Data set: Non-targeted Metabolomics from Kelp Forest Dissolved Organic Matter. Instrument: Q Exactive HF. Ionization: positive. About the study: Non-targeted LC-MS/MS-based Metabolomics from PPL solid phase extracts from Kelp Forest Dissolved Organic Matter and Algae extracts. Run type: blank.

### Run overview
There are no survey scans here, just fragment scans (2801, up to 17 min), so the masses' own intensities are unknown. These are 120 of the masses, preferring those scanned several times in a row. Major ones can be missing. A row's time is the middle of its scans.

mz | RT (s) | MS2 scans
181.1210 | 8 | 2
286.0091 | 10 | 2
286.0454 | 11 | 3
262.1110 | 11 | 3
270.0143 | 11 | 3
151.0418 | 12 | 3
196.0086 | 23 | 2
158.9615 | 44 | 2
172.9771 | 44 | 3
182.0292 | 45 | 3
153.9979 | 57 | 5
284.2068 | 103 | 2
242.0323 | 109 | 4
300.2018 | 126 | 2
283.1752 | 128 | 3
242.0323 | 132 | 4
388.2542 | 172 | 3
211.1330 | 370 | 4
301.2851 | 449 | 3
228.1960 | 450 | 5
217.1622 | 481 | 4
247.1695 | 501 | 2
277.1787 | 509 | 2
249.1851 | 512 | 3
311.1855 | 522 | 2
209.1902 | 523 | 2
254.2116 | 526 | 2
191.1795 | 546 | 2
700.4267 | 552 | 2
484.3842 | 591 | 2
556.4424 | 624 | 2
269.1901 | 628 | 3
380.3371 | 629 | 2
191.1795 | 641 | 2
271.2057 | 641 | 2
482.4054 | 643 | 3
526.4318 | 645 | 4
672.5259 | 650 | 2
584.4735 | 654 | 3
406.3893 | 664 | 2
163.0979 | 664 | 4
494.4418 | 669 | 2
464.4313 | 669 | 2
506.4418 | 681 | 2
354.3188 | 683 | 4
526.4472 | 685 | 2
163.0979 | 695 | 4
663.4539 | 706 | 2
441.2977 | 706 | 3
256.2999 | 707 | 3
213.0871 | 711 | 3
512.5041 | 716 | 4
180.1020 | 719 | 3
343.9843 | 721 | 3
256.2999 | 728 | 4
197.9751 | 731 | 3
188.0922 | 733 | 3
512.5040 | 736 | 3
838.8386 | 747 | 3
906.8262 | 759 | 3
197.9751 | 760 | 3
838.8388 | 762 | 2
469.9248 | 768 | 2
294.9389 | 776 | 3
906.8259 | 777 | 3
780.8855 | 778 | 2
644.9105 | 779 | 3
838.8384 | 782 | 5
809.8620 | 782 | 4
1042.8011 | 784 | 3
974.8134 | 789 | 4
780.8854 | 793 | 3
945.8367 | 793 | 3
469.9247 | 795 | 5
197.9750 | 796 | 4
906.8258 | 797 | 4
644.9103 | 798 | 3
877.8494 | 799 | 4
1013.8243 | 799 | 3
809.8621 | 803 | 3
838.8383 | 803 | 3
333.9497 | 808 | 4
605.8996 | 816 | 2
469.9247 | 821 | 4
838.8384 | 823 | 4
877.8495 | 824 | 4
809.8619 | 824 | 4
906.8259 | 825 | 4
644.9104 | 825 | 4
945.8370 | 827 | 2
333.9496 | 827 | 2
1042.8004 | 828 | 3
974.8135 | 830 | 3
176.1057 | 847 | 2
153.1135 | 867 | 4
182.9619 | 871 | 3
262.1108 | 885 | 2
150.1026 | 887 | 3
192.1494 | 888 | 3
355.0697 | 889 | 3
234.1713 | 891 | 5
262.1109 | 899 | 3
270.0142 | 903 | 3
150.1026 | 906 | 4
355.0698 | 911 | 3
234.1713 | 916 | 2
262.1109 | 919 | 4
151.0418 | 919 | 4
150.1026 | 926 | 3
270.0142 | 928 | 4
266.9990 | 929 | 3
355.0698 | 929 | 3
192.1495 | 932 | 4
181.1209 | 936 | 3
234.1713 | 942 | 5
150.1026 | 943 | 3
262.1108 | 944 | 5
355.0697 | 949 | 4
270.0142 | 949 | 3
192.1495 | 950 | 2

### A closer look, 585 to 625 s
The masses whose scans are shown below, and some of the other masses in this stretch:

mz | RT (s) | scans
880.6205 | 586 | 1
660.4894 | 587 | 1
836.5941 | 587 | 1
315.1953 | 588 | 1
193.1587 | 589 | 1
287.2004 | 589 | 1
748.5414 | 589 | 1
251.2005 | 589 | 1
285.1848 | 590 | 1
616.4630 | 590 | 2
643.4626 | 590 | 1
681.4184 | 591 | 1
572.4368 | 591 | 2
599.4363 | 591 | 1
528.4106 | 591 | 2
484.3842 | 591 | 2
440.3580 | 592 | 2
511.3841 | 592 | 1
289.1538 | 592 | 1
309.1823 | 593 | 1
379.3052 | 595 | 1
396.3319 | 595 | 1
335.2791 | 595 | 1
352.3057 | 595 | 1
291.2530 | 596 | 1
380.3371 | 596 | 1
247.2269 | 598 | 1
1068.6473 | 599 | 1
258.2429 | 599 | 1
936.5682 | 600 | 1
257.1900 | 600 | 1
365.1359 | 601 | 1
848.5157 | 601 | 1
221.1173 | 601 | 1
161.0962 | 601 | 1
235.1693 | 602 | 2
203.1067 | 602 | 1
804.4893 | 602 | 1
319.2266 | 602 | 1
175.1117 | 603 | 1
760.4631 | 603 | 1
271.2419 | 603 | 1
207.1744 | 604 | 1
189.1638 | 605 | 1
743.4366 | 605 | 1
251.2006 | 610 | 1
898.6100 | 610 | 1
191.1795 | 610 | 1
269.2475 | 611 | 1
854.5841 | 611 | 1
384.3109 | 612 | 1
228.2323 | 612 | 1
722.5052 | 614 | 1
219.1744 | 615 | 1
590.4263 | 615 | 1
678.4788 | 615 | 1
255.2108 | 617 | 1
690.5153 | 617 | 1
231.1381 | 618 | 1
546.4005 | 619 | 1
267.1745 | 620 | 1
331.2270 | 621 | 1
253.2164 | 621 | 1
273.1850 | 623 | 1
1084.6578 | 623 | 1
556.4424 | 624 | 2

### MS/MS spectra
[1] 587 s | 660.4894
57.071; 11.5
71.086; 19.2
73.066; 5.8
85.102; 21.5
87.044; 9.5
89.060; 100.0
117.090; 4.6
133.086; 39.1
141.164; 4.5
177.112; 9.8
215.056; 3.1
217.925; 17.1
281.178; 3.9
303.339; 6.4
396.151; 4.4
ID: [M+NH4]+ of C32H66O12; a weak lead is CCCCCCCCCCOCCOCCOCCOCCOCCOCCOCCOCCOCCOCCOCCO or something close to it. Likely class: Organooxygen compounds.
Peak assignments:
  177.112 C8H17O4+
  141.164 C10H21+
  133.086 C6H13O3+
  117.090 C6H13O2+
  89.060 C4H9O2+
  87.044 C4H7O2+
  85.102 C6H13+
  73.066 C4H9O+
  71.086 C5H11+
  57.071 C4H9+

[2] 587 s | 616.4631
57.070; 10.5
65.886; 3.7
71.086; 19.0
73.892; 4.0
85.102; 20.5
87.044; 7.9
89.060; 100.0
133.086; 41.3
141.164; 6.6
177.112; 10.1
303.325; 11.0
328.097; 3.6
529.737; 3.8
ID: C30H66NO11+; most likely C30H62O11 as [M+NH4]+. No structure assigned. Likely class: Organooxygen compounds.
Chance of each structure for C30H62O11 [M+NH4]+:
  CCCCCCCCCCOCCOCCOCCOCCOCCOCCOCCOCCOCCOCCO 46%
  something else 54%
Peak assignments:
  141.164 C10H21+
  133.086 C6H13O3+
  89.060 C4H9O2+
  87.044 C4H7O2+
  85.102 C6H13+
  71.086 C5H11+
  57.070 C4H9+

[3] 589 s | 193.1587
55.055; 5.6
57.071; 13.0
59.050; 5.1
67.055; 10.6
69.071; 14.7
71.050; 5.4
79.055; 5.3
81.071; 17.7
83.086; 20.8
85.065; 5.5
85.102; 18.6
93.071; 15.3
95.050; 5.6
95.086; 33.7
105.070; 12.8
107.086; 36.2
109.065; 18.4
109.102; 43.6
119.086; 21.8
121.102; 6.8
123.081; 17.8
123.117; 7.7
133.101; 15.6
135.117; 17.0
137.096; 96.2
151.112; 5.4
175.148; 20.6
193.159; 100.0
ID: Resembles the [M+H-H2O]+ spectrum of 2,4,7,9-Tetramethyl-5-decyne-4,7-diol (CC(C)CC(C)(O)C#CC(C)(O)CC(C)C, m/z 209.1900); the precursor differs by -CH4. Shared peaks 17, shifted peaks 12. Ion formula C13H21O+. The link is tentative.
Peak assignments:
  193.159 precursor
  175.148 C13H19+ loss of H2O
  151.112 C10H15O+ loss of C3H6
  137.096 C9H13O+ loss of C4H8
  135.117 C10H15+ loss of C3H6O
  133.101 C10H13+ loss of C3H8O
  123.117 C9H15+ loss of C4H6O
  123.081 C8H11O+ loss of C5H10
  121.102 C9H13+ loss of C4H8O
  119.086 C9H11+ loss of C4H10O
  109.102 C8H13+ loss of C5H8O
  109.065 C7H9O+ loss of C6H12
  107.086 C8H11+ loss of C5H10O
  105.070 C8H9+ loss of C5H12O
  95.086 C7H11+ loss of C6H10O
  95.050 C6H7O+ loss of C7H14
  93.071 C7H9+ loss of C6H12O
  85.102 C6H13+ loss of C7H8O
  85.065 C5H9O+ loss of C8H12
  83.086 C6H11+ loss of C7H10O
  81.071 C6H9+ loss of C7H12O
  79.055 C6H7+ loss of C7H14O
  69.071 C5H9+ loss of C8H12O
  67.055 C5H7+ loss of C8H14O
  59.050 C3H7O+ loss of C10H14
  57.071 C4H9+ loss of C9H12O
  55.055 C4H7+ loss of C9H14O

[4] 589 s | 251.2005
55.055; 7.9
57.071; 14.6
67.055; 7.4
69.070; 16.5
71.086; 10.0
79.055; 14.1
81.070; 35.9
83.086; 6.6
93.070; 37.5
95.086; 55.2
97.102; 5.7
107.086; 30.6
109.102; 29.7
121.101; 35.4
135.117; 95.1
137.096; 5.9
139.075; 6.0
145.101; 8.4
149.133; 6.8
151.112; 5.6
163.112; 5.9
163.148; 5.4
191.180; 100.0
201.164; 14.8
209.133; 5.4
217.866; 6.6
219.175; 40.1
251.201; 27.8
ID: C16H27O2+; most likely C16H26O2 as [M+H]+. No structure assigned.
Peak assignments:
  251.201 precursor
  219.175 C15H23O+ loss of CH4O
  201.164 C15H21+
  191.180 C14H23+ loss of C2H4O2
  163.148 C12H19+ loss of C4H8O2
  163.112 C11H15O+ loss of C5H12O
  151.112 C10H15O+ loss of C6H12O
  149.133 C11H17+ loss of C5H10O2
  139.075 C8H11O2+ loss of C8H16
  137.096 C9H13O+ loss of C7H14O
  135.117 C10H15+ loss of C6H12O2
  121.101 C9H13+ loss of C7H14O2
  109.102 C8H13+ loss of C8H14O2
  107.086 C8H11+ loss of C8H16O2
  97.102 C7H13+ loss of C9H14O2
  95.086 C7H11+ loss of C9H16O2
  93.070 C7H9+ loss of C9H18O2
  83.086 C6H11+ loss of C10H16O2
  81.070 C6H9+ loss of C10H18O2
  79.055 C6H7+ loss of C10H20O2
  71.086 C5H11+ loss of C11H16O2
  69.070 C5H9+ loss of C11H18O2
  67.055 C5H7+ loss of C11H20O2
  57.071 C4H9+ loss of C12H18O2
  55.055 C4H7+ loss of C12H20O2

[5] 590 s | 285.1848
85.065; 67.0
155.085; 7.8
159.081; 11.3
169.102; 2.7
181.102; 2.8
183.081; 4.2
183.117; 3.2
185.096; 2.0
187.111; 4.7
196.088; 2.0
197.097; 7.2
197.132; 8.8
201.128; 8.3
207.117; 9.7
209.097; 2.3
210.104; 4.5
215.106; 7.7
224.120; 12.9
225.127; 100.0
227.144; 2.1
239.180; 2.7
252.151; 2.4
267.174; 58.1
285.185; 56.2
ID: The ion is C19H25O2+.
Peak assignments:
  285.185 precursor
  267.174 C19H23O+ loss of H2O
  225.127 C16H17O+ loss of C3H8O
  224.120 C16H16O+•
  215.106 C14H15O2+ loss of C5H10
  207.117 C16H15+
  201.128 C14H17O+ loss of C5H8O
  197.132 C15H17+ loss of C4H8O2
  197.097 C14H13O+ loss of C5H12O
  187.111 C13H15O+ loss of C6H10O
  183.081 C13H11O+ loss of C6H14O
  159.081 C11H11O+ loss of C8H14O
  155.085 C12H11+ loss of C7H14O2
  85.065 C5H9O+

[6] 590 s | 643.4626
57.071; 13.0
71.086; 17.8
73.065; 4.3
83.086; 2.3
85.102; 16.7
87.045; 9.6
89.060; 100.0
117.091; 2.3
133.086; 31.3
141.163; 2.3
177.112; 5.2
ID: Elutes with scan 1, and together they fit one molecule, C32H66O12, as [M+NH4]+ there and [M+H]+ here. So this ion is probably C32H67O12+.
Peak assignments:
  177.112 C8H17O4+
  133.086 C6H13O3+
  89.060 C4H9O2+
  87.045 C4H7O2+
  85.102 C6H13+
  73.065 C4H9O+
  71.086 C5H11+
  57.071 C4H9+

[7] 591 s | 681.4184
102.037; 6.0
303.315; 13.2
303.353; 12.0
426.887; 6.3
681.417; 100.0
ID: Elutes with scan 1, and together they fit one molecule, C32H66O12, as [M+NH4]+ there and [M+K]+ here. That would make the ion C32H66KO12+.

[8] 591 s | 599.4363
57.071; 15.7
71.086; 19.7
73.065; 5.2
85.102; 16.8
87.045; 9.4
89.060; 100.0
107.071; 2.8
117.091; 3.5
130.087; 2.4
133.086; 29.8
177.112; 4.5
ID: Comes out with scan 2, and together they fit one molecule, C30H62O11, as [M+NH4]+ there and [M+H]+ here. [M+H]+ of C30H62O11; a weak lead is CCCCCCCCCCOCCOCCOCCOCCOCCOCCOCCOCCOCCOCCO or something close to it. Likely class: Organooxygen compounds.
Peak assignments:
  177.112 C8H17O4+
  133.086 C6H13O3+
  89.060 C4H9O2+
  87.045 C4H7O2+
  85.102 C6H13+
  73.065 C4H9O+
  71.086 C5H11+
  57.071 C4H9+

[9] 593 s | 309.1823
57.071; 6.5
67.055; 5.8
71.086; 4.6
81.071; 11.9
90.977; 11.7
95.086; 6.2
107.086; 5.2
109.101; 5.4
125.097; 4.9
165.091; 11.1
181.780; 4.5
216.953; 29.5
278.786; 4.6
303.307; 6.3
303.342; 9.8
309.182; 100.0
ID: The ion is C19H26NaO2+. Another ion of the same compound would help confirm this.

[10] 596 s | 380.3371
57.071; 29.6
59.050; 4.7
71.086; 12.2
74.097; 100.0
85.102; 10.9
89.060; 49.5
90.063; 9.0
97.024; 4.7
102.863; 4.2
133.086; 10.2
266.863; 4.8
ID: The ion is C20H46NO5+. Likely class: Organooxygen compounds.
Peak assignments:
  85.102 C6H13+
  71.086 C5H11+
  59.050 C3H7O+
  57.071 C4H9+

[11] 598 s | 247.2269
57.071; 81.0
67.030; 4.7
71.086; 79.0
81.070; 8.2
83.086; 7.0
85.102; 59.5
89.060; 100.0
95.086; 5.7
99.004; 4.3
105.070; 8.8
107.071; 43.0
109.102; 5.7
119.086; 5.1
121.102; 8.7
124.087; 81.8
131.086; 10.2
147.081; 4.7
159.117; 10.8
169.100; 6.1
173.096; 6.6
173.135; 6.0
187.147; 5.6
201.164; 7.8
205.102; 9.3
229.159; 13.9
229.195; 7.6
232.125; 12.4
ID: C14H31O3+; most likely C14H30O3 as [M+H]+. No structure assigned. Likely class: Organooxygen compounds.
Chance of each structure for C14H30O3 [M+H]+:
  2-(2-decoxyethoxy)ethanol, CCCCCCCCCCOCCOCCO 41%
  something else 59%
Peak assignments:
  121.102 C9H13+
  109.102 C8H13+
  107.071 C4H11O3+ loss of C10H20
  95.086 C7H11+
  85.102 C6H13+ loss of C8H18O3
  83.086 C6H11+
  81.070 C6H9+
  71.086 C5H11+ loss of C9H20O3
  57.071 C4H9+ loss of C10H22O3

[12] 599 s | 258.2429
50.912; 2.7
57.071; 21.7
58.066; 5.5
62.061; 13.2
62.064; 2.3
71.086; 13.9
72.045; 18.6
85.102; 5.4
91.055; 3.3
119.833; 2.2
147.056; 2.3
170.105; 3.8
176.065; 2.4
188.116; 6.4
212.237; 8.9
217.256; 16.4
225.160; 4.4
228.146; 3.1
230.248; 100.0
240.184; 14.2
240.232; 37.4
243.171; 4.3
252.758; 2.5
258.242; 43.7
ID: C15H32NO2+; most likely C15H31NO2 as [M+H]+. No structure assigned.
Chance of each structure for C15H31NO2 [M+H]+:
  CCCCCCCCCCCCN(C=O)CCO (in silico) 20%
  something else 80%
Peak assignments:
  258.242 precursor
  240.232 C15H30NO+ loss of H2O
  230.248 C14H32NO+ loss of CO
  212.237 C14H30N+ loss of CH2O2
  85.102 C6H13+ loss of C9H19NO2
  72.045 C3H6NO+ loss of C12H26O
  71.086 C5H11+ loss of C10H21NO2
  62.061 C2H8NO+ loss of C13H24O
  58.066 C3H8N+
  57.071 C4H9+

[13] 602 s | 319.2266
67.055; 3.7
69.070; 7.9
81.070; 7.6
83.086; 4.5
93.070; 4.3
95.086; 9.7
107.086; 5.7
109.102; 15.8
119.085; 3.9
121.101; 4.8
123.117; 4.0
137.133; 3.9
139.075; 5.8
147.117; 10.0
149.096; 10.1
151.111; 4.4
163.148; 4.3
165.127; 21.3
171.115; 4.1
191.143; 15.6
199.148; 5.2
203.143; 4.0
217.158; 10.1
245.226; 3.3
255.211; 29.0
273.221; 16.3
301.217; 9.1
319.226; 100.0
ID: C20H31O3+; most likely C20H30O3 as [M+H]+. No structure assigned. Likely class: Prenol lipids.
Peak assignments:
  319.226 precursor
  301.217 C20H29O2+ loss of H2O
  255.211 C19H27+ loss of CH2O2 + H2O
  245.226 C18H29+ loss of C2H2O3
  203.143 C14H19O+ loss of C6H12O2
  199.148 C15H19+ loss of C5H12O3
  191.143 C13H19O+ loss of C7H12O2
  165.127 C11H17O+ loss of C9H14O2
  163.148 C12H19+ loss of C8H12O3
  151.111 C10H15O+ loss of C10H16O2
  149.096 C10H13O+ loss of C10H18O2
  147.117 C11H15+ loss of C9H16O3
  139.075 C8H11O2+ loss of C12H20O
  137.133 C10H17+ loss of C10H14O3
  123.117 C9H15+ loss of C11H16O3
  121.101 C9H13+ loss of C11H18O3
  119.085 C9H11+
  109.102 C8H13+
  107.086 C8H11+
  95.086 C7H11+
  93.070 C7H9+
  83.086 C6H11+
  81.070 C6H9+
  69.070 C5H9+
  67.055 C5H7+

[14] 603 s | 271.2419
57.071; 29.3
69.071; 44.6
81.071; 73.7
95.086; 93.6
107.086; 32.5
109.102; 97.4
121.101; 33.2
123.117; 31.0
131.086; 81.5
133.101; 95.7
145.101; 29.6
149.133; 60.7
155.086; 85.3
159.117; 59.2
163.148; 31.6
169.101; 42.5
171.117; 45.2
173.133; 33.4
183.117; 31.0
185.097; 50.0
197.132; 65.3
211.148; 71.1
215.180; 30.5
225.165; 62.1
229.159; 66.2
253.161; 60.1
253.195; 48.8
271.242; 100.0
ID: Ranked ion formulas (unconfirmed): C20H31+, score 0.54. Under C20H31+: assigned ions: 215.180 C16H23+, 173.133 C13H17+, 171.117 C13H15+, 163.148 C12H19+, 159.117 C12H15+, 149.133 C11H17+, 145.101 C11H13+, 133.101 C10H13+, 131.086 C10H11+, 123.117 C9H15+, 121.101 C9H13+, 109.102 C8H13+, 107.086 C8H11+, 95.086 C7H11+, 81.071 C6H9+, 69.071 C5H9+, 57.071 C4H9+. Precursor loses C4H8 to 215.180.

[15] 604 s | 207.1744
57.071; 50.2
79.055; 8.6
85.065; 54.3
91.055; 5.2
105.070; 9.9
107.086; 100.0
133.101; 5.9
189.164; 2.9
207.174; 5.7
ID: The ion is C14H23O+.
Peak assignments:
  207.174 precursor
  133.101 C10H13+ loss of C4H10O
  107.086 C8H11+ loss of C6H12O
  105.070 C8H9+ loss of C6H14O
  91.055 C7H7+ loss of C7H16O
  85.065 C5H9O+ loss of C9H14
  79.055 C6H7+ loss of C8H16O
  57.071 C4H9+ loss of C10H14O

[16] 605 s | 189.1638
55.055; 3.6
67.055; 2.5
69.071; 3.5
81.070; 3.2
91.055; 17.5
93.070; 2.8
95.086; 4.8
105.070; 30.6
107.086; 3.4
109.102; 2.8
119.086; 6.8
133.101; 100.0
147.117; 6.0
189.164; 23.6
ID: The ion is C14H21+.
Peak assignments:
  189.164 precursor
  147.117 C11H15+ loss of C3H6
  133.101 C10H13+ loss of C4H8
  119.086 C9H11+ loss of C5H10
  105.070 C8H9+ loss of C6H12
  95.086 C7H11+ loss of C7H10
  91.055 C7H7+ loss of C7H14

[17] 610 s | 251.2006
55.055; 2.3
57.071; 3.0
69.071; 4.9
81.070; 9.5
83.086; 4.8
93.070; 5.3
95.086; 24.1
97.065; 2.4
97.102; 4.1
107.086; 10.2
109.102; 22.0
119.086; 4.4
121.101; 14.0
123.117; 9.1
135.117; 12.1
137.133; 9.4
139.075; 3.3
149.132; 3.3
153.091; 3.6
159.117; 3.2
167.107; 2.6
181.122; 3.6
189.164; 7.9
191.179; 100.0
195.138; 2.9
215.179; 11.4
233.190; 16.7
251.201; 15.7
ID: C16H26O2, seen as [M+H]+. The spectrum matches Sclareolide, CC1(C)CCCC2(C)C1CCC1(C)OC(=O)CC12 (MSI level 2). Compound class: Organoheterocyclic compounds > Naphthofurans.
Peak assignments:
  251.201 precursor
  233.190 C16H25O+ loss of H2O
  215.179 C16H23+ loss of 2 H2O
  195.138 C12H19O2+ loss of C4H8
  191.179 C14H23+ loss of C2H4O2
  189.164 C14H21+ loss of C2H6O2
  181.122 C11H17O2+ loss of C5H10
  167.107 C10H15O2+ loss of C6H12
  153.091 C9H13O2+ loss of C7H14
  149.132 C11H17+ loss of C5H10O2
  139.075 C8H11O2+ loss of C8H16
  137.133 C10H17+ loss of C6H10O2
  135.117 C10H15+ loss of C6H12O2
  123.117 C9H15+ loss of C7H12O2
  121.101 C9H13+ loss of C7H14O2
  119.086 C9H11+ loss of C7H16O2
  109.102 C8H13+ loss of C8H14O2
  107.086 C8H11+ loss of C8H16O2
  97.102 C7H13+ loss of C9H14O2
  97.065 C6H9O+ loss of C10H18O
  95.086 C7H11+ loss of C9H16O2
  93.070 C7H9+ loss of C9H18O2
  83.086 C6H11+ loss of C10H16O2
  81.070 C6H9+ loss of C10H18O2
  69.071 C5H9+ loss of C11H18O2
  57.071 C4H9+ loss of C12H18O2
  55.055 C4H7+ loss of C12H20O2

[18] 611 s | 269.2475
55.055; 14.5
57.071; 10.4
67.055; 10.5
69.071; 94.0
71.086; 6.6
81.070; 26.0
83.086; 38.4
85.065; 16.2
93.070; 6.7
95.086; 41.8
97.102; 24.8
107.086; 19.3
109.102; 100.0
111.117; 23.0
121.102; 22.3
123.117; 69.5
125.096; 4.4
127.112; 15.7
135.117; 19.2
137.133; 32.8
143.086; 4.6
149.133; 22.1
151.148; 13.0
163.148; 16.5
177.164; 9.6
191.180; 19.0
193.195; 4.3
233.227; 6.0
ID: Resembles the [M+H]+ spectrum of FA 16:1 (m/z 255.2319); the precursor differs by +CH2. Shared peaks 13, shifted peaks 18. Ion C17H33O2+, neutral C17H32O2. Most simply one more CH2 (methylated form or homolog), position undetermined. Treat the relationship as a lead only.
Peak assignments:
  191.180 C14H23+
  151.148 C11H19+ loss of C6H14O2
  137.133 C10H17+ loss of C7H16O2
  135.117 C10H15+
  127.112 C8H15O+ loss of C9H18O
  125.096 C8H13O+ loss of C9H20O
  123.117 C9H15+ loss of C8H18O2
  121.102 C9H13+
  111.117 C8H15+ loss of C9H18O2
  109.102 C8H13+ loss of C9H20O2
  107.086 C8H11+
  97.102 C7H13+ loss of C10H20O2
  95.086 C7H11+ loss of C10H22O2
  93.070 C7H9+
  85.065 C5H9O+ loss of C12H24O
  83.086 C6H11+ loss of C11H22O2
  81.070 C6H9+ loss of C11H24O2
  71.086 C5H11+ loss of C12H22O2
  69.071 C5H9+
  67.055 C5H7+
  57.071 C4H9+
  55.055 C4H7+

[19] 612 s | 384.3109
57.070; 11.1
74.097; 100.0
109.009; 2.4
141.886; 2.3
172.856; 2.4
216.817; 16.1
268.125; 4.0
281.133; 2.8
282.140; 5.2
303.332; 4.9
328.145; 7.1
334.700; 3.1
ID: Ranked ion formulas (unconfirmed): C22H42NO4+, score 0.64. If right, neutral C22H41NO4, [M+H]+. Under C22H42NO4+: assigned product ions: 74.097 C4H12N+, 57.070 C4H9+.

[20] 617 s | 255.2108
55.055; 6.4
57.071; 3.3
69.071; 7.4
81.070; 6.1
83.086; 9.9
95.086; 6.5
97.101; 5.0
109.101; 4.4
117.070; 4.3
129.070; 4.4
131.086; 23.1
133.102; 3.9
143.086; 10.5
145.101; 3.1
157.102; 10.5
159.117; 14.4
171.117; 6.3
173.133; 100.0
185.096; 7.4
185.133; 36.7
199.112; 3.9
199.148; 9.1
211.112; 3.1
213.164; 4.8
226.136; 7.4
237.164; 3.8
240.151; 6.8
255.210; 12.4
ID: The ion is C19H27+.
Chance of each structure:
  18-Norabieta-8,11,13-trien-4-ol, CC(C)c1ccc2c(c1)CCC1C(C)(O)CCCC21C as [M+H-H2O]+ 38%
  C=C1CCCC2(C)c3ccc(C(C)C)cc3CCC12 as [M+H]+ 17%
  CC1=CCC2(C)c3ccc(C(C)C)cc3CCC2C1 as [M+H]+ 4%
  something else 41%
Peak assignments:
  255.210 precursor
  213.164 C16H21+ loss of C3H6
  199.148 C15H19+ loss of C4H8
  185.133 C14H17+ loss of C5H10
  173.133 C13H17+ loss of C6H10
  171.117 C13H15+ loss of C6H12
  159.117 C12H15+ loss of C7H12
  157.102 C12H13+ loss of C7H14
  143.086 C11H11+ loss of C8H16
  131.086 C10H11+ loss of C9H16
  129.070 C10H9+ loss of C9H18
  117.070 C9H9+ loss of C10H18
  109.101 C8H13+ loss of C11H14
  97.101 C7H13+ loss of C12H14
  95.086 C7H11+ loss of C12H16
  83.086 C6H11+ loss of C13H16
  81.070 C6H9+ loss of C13H18
  69.071 C5H9+ loss of C14H18
  55.055 C4H7+

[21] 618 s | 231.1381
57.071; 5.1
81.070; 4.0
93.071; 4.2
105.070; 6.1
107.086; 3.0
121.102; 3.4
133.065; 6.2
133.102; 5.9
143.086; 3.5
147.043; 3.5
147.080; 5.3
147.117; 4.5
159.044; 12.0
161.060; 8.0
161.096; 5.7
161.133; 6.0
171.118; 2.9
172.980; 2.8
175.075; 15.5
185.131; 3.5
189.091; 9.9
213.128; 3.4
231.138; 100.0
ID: The ion is C15H19O2+.
Peak assignments:
  231.138 precursor
  213.128 C15H17O+ loss of H2O
  189.091 C12H13O2+ loss of C3H6
  175.075 C11H11O2+ loss of C4H8
  171.118 C13H15+ loss of C2H4O2
  161.133 C12H17+ loss of C3H2O2
  161.096 C11H13O+ loss of C4H6O
  161.060 C10H9O2+ loss of C5H10
  159.044 C10H7O2+ loss of C5H12
  147.117 C11H15+ loss of C4H4O2
  147.080 C10H11O+ loss of C5H8O
  147.043 C9H7O2+ loss of C6H12
  143.086 C11H11+ loss of C4H8O2
  133.102 C10H13+ loss of C5H6O2
  133.065 C9H9O+ loss of C6H10O
  121.102 C9H13+ loss of C6H6O2
  107.086 C8H11+ loss of C7H8O2
  105.070 C8H9+ loss of C7H10O2
  93.071 C7H9+ loss of C8H10O2
  81.070 C6H9+ loss of C9H10O2
  57.071 C4H9+ loss of C11H10O2

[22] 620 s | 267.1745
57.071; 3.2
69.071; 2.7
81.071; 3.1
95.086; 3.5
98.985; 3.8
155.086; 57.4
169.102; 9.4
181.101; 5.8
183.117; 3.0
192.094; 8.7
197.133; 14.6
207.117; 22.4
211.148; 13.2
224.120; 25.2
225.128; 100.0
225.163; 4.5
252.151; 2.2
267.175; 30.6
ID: The ion is C19H23O+.
Peak assignments:
  267.175 precursor
  225.128 C16H17O+ loss of C3H6
  224.120 C16H16O+•
  211.148 C16H19+ loss of C3H4O
  207.117 C16H15+ loss of C3H8O
  197.133 C15H17+ loss of C4H6O
  181.101 C14H13+ loss of C5H10O
  169.102 C13H13+ loss of C6H10O
  155.086 C12H11+ loss of C7H12O

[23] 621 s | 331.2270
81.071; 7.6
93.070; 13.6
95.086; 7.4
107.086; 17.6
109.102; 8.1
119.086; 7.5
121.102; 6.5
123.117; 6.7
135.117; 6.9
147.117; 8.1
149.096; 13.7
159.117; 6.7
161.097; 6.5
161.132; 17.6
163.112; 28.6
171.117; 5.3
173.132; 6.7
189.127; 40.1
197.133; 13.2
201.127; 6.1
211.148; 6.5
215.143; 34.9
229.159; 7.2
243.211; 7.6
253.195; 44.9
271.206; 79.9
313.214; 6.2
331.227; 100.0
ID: Level 3: related to the [M+H]+ ion of 7-oxo-13-epi-pimara-8,15-dien-18-oic acid, C=CC1(C)CCC2=C(C1)C(=O)CC1C(C)(C(=O)O)CCCC21C, with +CH2 (+14.0157 Da). (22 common, 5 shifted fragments) Ion C21H31O3+, neutral C21H30O3. Suggests one more CH2 (methylated form or homolog). The scaffold is a hypothesis.
Peak assignments:
  331.227 precursor
  271.206 C19H27O+ loss of C2H4O2
  253.195 C19H25+ loss of C2H6O3
  243.211 C18H27+ loss of C3H4O3
  229.159 C16H21O+ loss of C5H10O2
  215.143 C15H19O+ loss of C6H12O2
  211.148 C16H19+ loss of C5H12O3
  201.127 C14H17O+ loss of C7H14O2
  197.133 C15H17+ loss of C6H14O3
  189.127 C13H17O+ loss of C8H14O2
  173.132 C13H17+ loss of C8H14O3
  163.112 C11H15O+ loss of C10H16O2
  161.132 C12H17+ loss of C9H14O3
  159.117 C12H15+ loss of C9H16O3
  149.096 C10H13O+ loss of C11H18O2
  147.117 C11H15+ loss of C10H16O3
  135.117 C10H15+ loss of C11H16O3
  123.117 C9H15+
  121.102 C9H13+
  109.102 C8H13+
  107.086 C8H11+
  95.086 C7H11+
  93.070 C7H9+

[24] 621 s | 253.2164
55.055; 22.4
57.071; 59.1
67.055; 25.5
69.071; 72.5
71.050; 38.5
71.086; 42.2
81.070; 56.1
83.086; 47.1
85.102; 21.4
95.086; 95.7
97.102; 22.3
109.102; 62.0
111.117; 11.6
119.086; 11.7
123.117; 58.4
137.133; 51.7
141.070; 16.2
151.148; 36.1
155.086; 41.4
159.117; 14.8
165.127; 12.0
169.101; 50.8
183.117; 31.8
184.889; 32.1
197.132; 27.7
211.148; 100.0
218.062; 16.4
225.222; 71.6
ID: The ion is C16H29O2+. Likely class: Fatty Acyls.
Peak assignments:
  225.222 C15H29O+ loss of CO
  165.127 C11H17O+ loss of C5H12O
  151.148 C11H19+ loss of C5H10O2
  137.133 C10H17+ loss of C6H12O2
  123.117 C9H15+ loss of C7H14O2
  119.086 C9H11+
  111.117 C8H15+ loss of C8H14O2
  109.102 C8H13+ loss of C8H16O2
  97.102 C7H13+ loss of C9H16O2
  95.086 C7H11+ loss of C9H18O2
  85.102 C6H13+ loss of C10H16O2
  83.086 C6H11+ loss of C10H18O2
  81.070 C6H9+ loss of C10H20O2
  71.086 C5H11+ loss of C11H18O2
  71.050 C4H7O+ loss of C12H22O
  69.071 C5H9+ loss of C11H20O2
  67.055 C5H7+ loss of C11H22O2
  57.071 C4H9+ loss of C12H20O2
  55.055 C4H7+ loss of C12H22O2

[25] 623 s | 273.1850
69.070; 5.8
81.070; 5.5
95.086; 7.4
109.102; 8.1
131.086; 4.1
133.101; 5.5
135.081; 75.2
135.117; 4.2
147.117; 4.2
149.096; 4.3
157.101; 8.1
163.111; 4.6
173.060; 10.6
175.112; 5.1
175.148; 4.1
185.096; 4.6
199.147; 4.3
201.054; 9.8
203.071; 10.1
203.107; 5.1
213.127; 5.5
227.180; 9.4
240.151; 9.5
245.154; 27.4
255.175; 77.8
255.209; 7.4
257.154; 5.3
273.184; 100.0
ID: The ion is C18H25O2+.
Peak assignments:
  273.184 precursor
  257.154 C17H21O2+ loss of CH4
  255.175 C18H23O+ loss of H2O
  245.154 C16H21O2+ loss of C2H4
  240.151 C17H20O+•
  227.180 C17H23+ loss of CH2O2
  213.127 C15H17O+ loss of C3H8O
  203.107 C13H15O2+ loss of C5H10
  175.148 C13H19+ loss of C5H6O2
  175.112 C12H15O+ loss of C6H10O
  173.060 C11H9O2+ loss of C7H16
  163.111 C11H15O+ loss of C7H10O
  157.101 C12H13+ loss of C6H12O2
  149.096 C10H13O+ loss of C8H12O
  147.117 C11H15+ loss of C7H10O2
  135.117 C10H15+ loss of C8H10O2
  135.081 C9H11O+ loss of C9H14O
  133.101 C10H13+ loss of C8H12O2
  131.086 C10H11+ loss of C8H14O2
  109.102 C8H13+ loss of C10H12O2
  95.086 C7H11+ loss of C11H14O2
  81.070 C6H9+ loss of C12H16O2
  69.070 C5H9+

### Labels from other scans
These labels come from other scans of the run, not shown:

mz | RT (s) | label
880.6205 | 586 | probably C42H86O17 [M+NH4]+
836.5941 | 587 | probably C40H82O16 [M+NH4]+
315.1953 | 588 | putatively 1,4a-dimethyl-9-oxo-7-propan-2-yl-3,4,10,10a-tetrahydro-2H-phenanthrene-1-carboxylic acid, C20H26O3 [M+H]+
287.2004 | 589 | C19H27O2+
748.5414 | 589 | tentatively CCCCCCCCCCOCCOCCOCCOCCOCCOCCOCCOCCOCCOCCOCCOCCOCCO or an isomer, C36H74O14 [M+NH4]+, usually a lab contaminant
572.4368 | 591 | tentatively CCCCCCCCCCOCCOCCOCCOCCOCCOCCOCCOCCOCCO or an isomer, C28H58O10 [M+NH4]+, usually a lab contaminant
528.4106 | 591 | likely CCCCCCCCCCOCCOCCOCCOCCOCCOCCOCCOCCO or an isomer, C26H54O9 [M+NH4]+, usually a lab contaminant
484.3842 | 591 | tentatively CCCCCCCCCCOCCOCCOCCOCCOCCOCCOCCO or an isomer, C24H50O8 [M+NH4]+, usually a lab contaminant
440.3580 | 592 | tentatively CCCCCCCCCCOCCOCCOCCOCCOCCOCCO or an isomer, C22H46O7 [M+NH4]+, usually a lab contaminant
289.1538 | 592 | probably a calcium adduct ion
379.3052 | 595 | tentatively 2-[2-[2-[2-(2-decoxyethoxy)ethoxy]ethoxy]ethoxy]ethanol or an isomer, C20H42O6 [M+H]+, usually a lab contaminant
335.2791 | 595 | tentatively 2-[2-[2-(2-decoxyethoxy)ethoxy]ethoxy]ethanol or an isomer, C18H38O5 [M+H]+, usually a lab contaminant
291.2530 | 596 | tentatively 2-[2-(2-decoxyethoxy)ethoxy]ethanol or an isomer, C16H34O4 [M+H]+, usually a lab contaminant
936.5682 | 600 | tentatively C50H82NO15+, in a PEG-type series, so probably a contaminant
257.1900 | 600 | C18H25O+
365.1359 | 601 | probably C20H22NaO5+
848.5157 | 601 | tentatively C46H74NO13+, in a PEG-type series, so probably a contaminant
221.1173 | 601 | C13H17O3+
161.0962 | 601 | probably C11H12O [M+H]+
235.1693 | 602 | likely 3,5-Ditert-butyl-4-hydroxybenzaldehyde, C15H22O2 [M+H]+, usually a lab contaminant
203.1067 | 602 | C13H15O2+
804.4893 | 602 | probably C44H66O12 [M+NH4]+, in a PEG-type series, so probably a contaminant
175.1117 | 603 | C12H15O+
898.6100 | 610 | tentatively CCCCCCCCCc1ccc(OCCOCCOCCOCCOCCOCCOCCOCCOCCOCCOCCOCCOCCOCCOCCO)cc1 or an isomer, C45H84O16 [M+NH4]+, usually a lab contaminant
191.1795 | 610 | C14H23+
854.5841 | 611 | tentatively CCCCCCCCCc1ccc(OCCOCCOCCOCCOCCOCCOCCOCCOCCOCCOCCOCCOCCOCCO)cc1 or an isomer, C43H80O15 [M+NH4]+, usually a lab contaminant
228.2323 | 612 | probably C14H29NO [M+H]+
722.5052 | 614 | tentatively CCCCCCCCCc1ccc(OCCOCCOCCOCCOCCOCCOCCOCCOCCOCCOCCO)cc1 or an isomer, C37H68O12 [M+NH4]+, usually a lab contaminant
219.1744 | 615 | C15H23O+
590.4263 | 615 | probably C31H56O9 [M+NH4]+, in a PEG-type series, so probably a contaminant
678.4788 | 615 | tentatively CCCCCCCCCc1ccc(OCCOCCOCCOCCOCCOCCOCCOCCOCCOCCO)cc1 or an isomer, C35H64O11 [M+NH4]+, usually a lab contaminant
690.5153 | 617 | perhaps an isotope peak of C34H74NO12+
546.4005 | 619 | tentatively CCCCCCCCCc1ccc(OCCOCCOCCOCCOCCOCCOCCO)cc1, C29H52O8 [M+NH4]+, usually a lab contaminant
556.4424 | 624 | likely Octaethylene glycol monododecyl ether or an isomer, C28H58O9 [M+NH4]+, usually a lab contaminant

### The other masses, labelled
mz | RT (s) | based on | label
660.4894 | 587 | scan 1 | tentatively CCCCCCCCCCOCCOCCOCCOCCOCCOCCOCCOCCOCCOCCOCCO or an isomer, C32H66O12 [M+NH4]+, usually a lab contaminant
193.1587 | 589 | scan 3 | C13H21O+
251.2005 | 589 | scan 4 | probably C16H26O2 [M+H]+
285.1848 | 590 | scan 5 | C19H25O2+
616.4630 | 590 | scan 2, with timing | probably [M+NH4]+ of the molecule that gives 599.4363 (tentatively CCCCCCCCCCOCCOCCOCCOCCOCCOCCOCCOCCOCCOCCO or an isomer), usually a lab contaminant
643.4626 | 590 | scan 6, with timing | probably [M+H]+ of the molecule that gives 660.4894 (tentatively CCCCCCCCCCOCCOCCOCCOCCOCCOCCOCCOCCOCCOCCOCCO or an isomer), usually a lab contaminant
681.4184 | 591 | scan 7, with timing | probably [M+K]+ of the molecule that gives 660.4894 (tentatively CCCCCCCCCCOCCOCCOCCOCCOCCOCCOCCOCCOCCOCCOCCO or an isomer), usually a lab contaminant
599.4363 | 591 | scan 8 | tentatively CCCCCCCCCCOCCOCCOCCOCCOCCOCCOCCOCCOCCOCCO or an isomer, C30H62O11 [M+H]+, usually a lab contaminant
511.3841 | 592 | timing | probably [M+H]+ of the molecule that gives 528.4106 (likely CCCCCCCCCCOCCOCCOCCOCCOCCOCCOCCOCCO or an isomer), usually a lab contaminant
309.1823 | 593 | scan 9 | probably C19H26NaO2+
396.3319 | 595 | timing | probably [M+NH4]+ of the molecule that gives 379.3052 (C20H42O6), usually a lab contaminant
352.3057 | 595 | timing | probably [M+NH4]+ of the molecule that gives 335.2791 (C18H38O5), usually a lab contaminant
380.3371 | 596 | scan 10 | C20H46NO5+, in a PEG-type series, so probably a contaminant
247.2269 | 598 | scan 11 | probably C14H30O3 [M+H]+
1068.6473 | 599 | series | probably a PEG-type polymer or detergent, one of a series with steps of C2H4O
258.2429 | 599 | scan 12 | probably C15H31NO2 [M+H]+
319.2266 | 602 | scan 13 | probably C20H30O3 [M+H]+
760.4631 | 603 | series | probably a PEG-type polymer or detergent, one of a series with steps of C2H4O
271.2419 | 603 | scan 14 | unassigned
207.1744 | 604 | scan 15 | C14H23O+
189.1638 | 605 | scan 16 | C14H21+
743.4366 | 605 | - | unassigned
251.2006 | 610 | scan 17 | putatively Sclareolide, C16H26O2 [M+H]+
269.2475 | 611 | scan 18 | probably C17H32O2 [M+H]+
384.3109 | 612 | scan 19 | unassigned
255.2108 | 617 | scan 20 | C19H27+
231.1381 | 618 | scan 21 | C15H19O2+
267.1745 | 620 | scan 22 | C19H23O+
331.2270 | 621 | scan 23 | probably C21H30O3 [M+H]+
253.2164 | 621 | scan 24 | C16H29O2+
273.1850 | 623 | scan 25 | C18H25O2+
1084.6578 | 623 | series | probably a PEG-type polymer or detergent, one of a series with steps of C2H4O

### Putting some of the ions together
- At 587 s, 3 masses probably come from one molecule, tentatively CCCCCCCCCCOCCOCCOCCOCCOCCOCCOCCOCCOCCOCCOCCO or an isomer (C32H66O12), usually a lab contaminant: 660.4894 [M+NH4]+, 643.4626 [M+H]+ and 681.4184 [M+K]+.
- At 591 s, 2 masses probably come from one molecule, tentatively CCCCCCCCCCOCCOCCOCCOCCOCCOCCOCCOCCOCCOCCO or an isomer (C30H62O11), usually a lab contaminant: 599.4363 [M+H]+ and 616.4630 [M+NH4]+.
- At 591 s, 2 masses probably come from one molecule, likely CCCCCCCCCCOCCOCCOCCOCCOCCOCCOCCOCCO or an isomer (C26H54O9), usually a lab contaminant: 528.4106 [M+NH4]+ and 511.3841 [M+H]+.
- At 595 s, 2 masses probably come from one molecule, tentatively 2-[2-[2-[2-(2-decoxyethoxy)ethoxy]ethoxy]ethoxy]ethanol or an isomer (C20H42O6), usually a lab contaminant: 379.3052 [M+H]+ and 396.3319 [M+NH4]+.
- At 595 s, 2 masses probably come from one molecule, tentatively 2-[2-[2-(2-decoxyethoxy)ethoxy]ethoxy]ethanol or an isomer (C18H38O5), usually a lab contaminant: 335.2791 [M+H]+ and 352.3057 [M+NH4]+.